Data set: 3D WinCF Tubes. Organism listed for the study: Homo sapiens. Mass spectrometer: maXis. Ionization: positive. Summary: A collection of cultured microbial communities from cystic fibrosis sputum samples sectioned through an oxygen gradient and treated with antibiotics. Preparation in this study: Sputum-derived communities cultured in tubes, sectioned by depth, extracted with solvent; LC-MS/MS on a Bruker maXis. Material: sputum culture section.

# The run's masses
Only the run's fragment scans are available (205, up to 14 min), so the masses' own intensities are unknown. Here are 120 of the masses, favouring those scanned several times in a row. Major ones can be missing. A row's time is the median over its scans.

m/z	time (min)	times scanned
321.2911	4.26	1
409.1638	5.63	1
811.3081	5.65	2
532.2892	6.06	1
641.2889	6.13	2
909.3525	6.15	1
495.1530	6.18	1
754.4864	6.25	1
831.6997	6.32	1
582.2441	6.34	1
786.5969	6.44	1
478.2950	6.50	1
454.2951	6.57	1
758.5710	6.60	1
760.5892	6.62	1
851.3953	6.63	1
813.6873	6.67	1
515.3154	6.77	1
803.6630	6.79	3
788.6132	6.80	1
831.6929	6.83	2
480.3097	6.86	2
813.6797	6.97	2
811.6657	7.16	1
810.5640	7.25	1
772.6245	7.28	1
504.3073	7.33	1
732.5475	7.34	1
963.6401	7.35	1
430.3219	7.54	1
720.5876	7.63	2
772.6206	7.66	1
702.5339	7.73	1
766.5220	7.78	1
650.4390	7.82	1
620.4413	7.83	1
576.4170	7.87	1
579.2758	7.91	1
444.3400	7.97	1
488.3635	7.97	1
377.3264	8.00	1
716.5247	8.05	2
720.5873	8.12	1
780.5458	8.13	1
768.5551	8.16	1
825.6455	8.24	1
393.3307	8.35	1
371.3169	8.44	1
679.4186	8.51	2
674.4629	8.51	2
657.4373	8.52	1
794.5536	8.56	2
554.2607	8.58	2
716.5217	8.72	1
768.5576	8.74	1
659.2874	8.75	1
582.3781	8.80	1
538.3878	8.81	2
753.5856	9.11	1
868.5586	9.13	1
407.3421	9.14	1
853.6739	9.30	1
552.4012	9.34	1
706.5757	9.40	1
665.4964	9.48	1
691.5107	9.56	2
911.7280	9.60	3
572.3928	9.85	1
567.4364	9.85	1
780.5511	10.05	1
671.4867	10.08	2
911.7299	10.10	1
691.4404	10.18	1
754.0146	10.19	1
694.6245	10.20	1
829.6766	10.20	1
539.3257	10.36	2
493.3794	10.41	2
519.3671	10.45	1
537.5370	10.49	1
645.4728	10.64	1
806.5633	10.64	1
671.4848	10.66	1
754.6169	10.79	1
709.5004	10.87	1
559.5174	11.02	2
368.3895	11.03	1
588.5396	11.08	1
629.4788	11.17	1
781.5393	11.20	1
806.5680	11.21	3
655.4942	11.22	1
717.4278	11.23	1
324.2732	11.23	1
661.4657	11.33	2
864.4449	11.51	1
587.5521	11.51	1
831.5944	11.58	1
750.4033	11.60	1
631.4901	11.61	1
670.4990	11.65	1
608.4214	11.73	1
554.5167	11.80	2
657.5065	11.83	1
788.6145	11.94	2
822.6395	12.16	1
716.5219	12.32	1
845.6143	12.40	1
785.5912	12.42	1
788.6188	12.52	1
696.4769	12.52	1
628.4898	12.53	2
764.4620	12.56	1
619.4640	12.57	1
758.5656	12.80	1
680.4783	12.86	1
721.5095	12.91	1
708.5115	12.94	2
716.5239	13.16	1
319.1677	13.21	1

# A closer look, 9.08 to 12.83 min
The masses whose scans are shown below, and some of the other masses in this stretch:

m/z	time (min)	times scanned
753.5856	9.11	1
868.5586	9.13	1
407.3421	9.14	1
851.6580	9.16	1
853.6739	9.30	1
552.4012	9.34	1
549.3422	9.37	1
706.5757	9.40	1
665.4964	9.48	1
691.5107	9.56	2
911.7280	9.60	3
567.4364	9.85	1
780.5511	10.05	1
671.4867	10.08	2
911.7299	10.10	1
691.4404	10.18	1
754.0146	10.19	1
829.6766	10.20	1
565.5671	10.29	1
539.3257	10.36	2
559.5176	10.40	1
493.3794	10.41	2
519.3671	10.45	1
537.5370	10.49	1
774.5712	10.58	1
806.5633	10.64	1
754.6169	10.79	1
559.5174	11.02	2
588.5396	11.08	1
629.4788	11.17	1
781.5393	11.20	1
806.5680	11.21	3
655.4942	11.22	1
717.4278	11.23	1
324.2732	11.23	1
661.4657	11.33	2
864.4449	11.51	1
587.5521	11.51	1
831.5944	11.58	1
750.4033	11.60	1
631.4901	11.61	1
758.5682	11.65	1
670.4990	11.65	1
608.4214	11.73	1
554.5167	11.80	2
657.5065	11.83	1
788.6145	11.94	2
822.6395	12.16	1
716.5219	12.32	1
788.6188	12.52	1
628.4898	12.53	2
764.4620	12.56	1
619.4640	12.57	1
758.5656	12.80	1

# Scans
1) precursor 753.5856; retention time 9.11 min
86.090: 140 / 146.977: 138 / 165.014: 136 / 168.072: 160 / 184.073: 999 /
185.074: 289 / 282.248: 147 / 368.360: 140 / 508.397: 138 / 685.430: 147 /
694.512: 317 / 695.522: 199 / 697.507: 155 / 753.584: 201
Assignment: Mass differences fit C3H9N to 694.512. Tentative composition C43H82N2O6P+. This scan alone may not settle the call. Estimated probability 0.71.

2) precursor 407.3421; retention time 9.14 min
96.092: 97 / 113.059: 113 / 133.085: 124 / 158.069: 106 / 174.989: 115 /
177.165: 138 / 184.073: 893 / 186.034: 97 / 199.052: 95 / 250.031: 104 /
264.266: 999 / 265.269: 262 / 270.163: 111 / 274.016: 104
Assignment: Formula: undetermined. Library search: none.

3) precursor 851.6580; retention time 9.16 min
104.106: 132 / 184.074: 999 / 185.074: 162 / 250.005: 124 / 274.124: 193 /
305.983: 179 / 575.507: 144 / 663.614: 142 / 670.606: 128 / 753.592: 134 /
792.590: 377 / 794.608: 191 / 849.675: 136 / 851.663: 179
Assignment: Tentative composition C47H93N2NaO7P+. Another ion of the same compound would help confirm this. Estimated probability 0.67.

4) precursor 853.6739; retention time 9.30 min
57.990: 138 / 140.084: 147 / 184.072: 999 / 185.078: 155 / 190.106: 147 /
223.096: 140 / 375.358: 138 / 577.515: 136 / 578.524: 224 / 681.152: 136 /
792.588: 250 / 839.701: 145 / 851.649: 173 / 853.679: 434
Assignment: Tentative composition C49H94N2O7P+. This scan alone may not settle the call. Estimated probability 0.72.

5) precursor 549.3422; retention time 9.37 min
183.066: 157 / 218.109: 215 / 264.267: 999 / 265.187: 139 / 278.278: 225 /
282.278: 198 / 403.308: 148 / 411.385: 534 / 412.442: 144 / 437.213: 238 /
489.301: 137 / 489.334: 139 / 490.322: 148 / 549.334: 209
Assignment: Tentative composition C29H50NaO8+. Another ion of the same compound would help confirm this. Much of the strong signal is not assigned to this ion.

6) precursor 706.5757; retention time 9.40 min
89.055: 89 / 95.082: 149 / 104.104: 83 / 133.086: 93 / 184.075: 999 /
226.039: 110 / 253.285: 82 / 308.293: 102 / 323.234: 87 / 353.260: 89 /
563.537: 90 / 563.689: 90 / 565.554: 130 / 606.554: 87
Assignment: Mass differences fit C2H8NO4P to 565.554. Tentative composition C39H81NO7P+. Estimated probability 0.74. Class: Glycerophospholipids.

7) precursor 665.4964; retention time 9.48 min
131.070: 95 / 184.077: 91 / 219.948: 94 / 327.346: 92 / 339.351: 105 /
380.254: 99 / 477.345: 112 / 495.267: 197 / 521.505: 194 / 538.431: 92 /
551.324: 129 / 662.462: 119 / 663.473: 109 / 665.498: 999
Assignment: Tentative composition C35H71NO8P+. What was isolated is the M+1 isotope of that ion.

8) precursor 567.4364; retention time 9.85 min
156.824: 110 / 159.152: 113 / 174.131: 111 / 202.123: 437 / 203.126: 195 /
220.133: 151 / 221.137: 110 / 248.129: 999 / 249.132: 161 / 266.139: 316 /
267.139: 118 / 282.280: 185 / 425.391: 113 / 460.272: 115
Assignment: Formula candidates: C32H59N2O6+, score 0.30. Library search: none.

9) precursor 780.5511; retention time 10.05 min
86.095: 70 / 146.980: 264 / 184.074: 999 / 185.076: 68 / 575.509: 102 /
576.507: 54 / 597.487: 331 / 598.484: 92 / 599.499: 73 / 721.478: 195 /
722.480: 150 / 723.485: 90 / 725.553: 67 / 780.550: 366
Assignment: Mass differences fit C3H9N to 721.478. Tentative composition C42H80NNaO8P+. Estimated probability 0.62. Class: Glycerophospholipids.

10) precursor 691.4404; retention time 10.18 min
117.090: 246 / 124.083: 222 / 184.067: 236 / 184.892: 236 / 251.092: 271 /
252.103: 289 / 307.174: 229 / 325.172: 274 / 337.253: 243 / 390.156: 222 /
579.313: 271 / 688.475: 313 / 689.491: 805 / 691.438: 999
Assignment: Tentative composition C37H64NaO10+. This scan alone may not settle the call.

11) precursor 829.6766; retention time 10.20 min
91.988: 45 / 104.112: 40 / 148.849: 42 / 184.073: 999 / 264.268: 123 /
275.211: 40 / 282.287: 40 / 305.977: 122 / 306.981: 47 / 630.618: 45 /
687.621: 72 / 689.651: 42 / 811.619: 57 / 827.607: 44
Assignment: Fragment formulas: 630.618 C42H80NO2+, 264.268 C18H34N+. Tentative composition C47H94N2O7P+. Estimated probability 0.74.

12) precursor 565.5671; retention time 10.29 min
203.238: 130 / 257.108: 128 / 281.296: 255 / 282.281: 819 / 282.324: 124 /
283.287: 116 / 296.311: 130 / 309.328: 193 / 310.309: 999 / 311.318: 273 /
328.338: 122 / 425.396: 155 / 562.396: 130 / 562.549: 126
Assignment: Tentative composition C36H73N2O2+.

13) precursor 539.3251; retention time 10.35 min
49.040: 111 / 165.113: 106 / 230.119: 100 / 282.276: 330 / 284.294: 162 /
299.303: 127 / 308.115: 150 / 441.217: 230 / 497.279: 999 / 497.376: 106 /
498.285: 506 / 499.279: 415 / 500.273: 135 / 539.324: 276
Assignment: Mass differences fit C3H6 to 497.279. Tentative composition C31H49NaO4P+. Another ion of the same compound would help confirm this. Estimated probability 0.68.

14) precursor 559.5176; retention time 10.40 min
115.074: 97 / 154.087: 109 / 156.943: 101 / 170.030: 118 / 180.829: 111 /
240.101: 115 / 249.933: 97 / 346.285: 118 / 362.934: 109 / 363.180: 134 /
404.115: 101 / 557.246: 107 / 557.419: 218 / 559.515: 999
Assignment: Tentative composition C34H68N2NaO2+. Another ion of the same compound would help confirm this.

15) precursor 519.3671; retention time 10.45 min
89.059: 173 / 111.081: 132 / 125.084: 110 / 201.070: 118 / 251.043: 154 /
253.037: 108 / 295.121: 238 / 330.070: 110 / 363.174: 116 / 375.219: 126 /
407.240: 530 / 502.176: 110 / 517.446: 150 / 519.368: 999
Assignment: Tentative composition C29H52NaO6+. This scan alone may not settle the call.

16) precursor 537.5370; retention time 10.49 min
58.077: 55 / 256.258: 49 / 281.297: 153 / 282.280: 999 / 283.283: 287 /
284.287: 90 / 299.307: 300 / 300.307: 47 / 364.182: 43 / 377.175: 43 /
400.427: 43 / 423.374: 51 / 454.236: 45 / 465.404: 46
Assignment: Likely formula C34H68N2O2 ([M+H]+, ion C34H69N2O2+). This scan alone may not settle the call. Estimated probability 0.70.
Candidates for C34H68N2O2 [M+H]+, with the chance of each:
- N-[2-(hexadecanoylamino)ethyl]hexadecanamide, CCCCCCCCCCCCCCCC(=O)NCCNC(=O)CCCCCCCCCCCCCCC, p=0.24
- 2-hexyl-N-[2-(2-hexyldecanoylamino)ethyl]decanamide, CCCCCCCCC(CCCCCC)C(=O)NCCNC(=O)C(CCCCCC)CCCCCCCC, p=0.03
- other, p=0.73

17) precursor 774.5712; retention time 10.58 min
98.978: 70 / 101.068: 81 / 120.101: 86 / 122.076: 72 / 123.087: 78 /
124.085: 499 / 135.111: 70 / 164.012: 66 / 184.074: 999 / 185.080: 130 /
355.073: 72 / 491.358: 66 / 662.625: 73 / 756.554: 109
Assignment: Mass differences fit H2O to 756.554. Tentatively the lipid PC 34:2;O (C42H80NO9P, [M+H]+). This scan alone may not settle the call. Estimated probability 0.60.

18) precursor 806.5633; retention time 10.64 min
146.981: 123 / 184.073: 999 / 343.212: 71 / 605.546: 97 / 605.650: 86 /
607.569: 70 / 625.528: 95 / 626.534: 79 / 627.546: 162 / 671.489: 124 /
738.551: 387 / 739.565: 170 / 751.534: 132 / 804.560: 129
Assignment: Fragments: 739.565 C43H80O7P+, 605.546 C39H73O4+. Tentative composition C46H81NO8P+. Estimated probability 0.53.

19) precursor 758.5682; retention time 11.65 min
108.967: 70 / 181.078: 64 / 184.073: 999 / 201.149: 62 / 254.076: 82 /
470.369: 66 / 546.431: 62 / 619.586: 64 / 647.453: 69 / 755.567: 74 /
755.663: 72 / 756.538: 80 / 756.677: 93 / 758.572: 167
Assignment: Fragments: 254.076 C8H17NO6P+, 201.149 C11H21O3+. [M+H]+ of PC 34:2, C42H80NO8P (rule-based lipid annotation). Only the total of carbons and double bonds is known.

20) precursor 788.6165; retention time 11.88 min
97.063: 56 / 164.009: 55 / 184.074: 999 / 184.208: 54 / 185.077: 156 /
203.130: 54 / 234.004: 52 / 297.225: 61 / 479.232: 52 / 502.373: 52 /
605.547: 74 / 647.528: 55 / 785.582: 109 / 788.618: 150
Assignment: Assigned ions: 605.547 C39H73O4+, 164.009 C4H7NO4P+, 97.063 C6H9O+. Lipid: PC 36:1 (C44H86NO8P, [M+H]+).

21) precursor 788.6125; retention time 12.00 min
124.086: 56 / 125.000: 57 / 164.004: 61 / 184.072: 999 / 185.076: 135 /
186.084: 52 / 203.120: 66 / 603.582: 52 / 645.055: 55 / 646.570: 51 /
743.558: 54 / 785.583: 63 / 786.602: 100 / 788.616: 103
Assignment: Level 3: PC 36:1 | C44H86NO8P | [M+H]+.

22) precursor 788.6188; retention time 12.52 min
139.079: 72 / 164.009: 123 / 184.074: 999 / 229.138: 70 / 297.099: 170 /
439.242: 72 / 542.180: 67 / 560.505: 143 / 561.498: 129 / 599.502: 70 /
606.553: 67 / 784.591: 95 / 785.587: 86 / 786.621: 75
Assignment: PC 36:1, C44H86NO8P, [M+H]+; phosphatidylcholine by its class-specific fragments.

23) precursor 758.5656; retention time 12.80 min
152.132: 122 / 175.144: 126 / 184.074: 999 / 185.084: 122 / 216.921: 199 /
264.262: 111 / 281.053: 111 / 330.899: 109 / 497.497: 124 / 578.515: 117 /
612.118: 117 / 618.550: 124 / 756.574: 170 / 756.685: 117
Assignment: Level 3: PC 34:2 | C42H80NO8P | [M+H]+.

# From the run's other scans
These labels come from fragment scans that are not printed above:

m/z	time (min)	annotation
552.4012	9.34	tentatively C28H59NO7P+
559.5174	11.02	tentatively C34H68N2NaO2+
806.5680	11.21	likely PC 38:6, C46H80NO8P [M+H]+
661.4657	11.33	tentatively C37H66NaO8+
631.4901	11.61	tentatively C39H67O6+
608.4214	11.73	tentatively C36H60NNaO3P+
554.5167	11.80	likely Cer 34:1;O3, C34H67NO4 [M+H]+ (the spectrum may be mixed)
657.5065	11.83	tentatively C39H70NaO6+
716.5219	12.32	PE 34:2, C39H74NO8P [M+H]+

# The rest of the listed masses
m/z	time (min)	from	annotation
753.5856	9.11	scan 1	tentatively C43H82N2O6P+
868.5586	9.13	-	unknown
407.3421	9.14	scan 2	unknown
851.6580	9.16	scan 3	tentatively C47H93N2NaO7P+
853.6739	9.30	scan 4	tentatively C49H94N2O7P+
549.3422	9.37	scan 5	tentatively C29H50NaO8+ (the spectrum may be mixed)
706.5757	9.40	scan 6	tentatively C39H81NO7P+
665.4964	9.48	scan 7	perhaps an isotope peak of C35H71NO8P+
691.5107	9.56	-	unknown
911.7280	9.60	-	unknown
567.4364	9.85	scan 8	unknown
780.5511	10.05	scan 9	tentatively C42H80NNaO8P+
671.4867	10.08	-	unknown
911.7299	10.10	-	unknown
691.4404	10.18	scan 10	tentatively C37H64NaO10+
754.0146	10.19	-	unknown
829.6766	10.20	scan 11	tentatively C47H94N2O7P+
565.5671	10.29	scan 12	tentatively C36H73N2O2+
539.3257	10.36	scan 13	tentatively C31H49NaO4P+
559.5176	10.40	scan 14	tentatively C34H68N2NaO2+
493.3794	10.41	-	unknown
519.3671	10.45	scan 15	tentatively C29H52NaO6+
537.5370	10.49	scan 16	probably C34H68N2O2 [M+H]+
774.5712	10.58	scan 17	tentatively PC 34:2;O, C42H80NO9P [M+H]+
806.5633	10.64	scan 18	tentatively C46H81NO8P+
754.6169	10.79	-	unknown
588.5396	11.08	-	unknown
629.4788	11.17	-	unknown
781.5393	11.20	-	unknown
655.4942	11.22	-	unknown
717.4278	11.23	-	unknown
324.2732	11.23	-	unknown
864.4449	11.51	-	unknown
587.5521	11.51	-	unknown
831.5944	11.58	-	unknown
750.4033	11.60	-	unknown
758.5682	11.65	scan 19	PC 34:2, C42H80NO8P [M+H]+
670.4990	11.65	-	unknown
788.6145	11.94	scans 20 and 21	PC 36:1, C44H86NO8P [M+H]+
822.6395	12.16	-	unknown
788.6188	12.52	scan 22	PC 36:1, C44H86NO8P [M+H]+
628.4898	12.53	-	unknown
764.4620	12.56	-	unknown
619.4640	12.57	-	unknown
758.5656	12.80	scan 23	PC 34:2, C42H80NO8P [M+H]+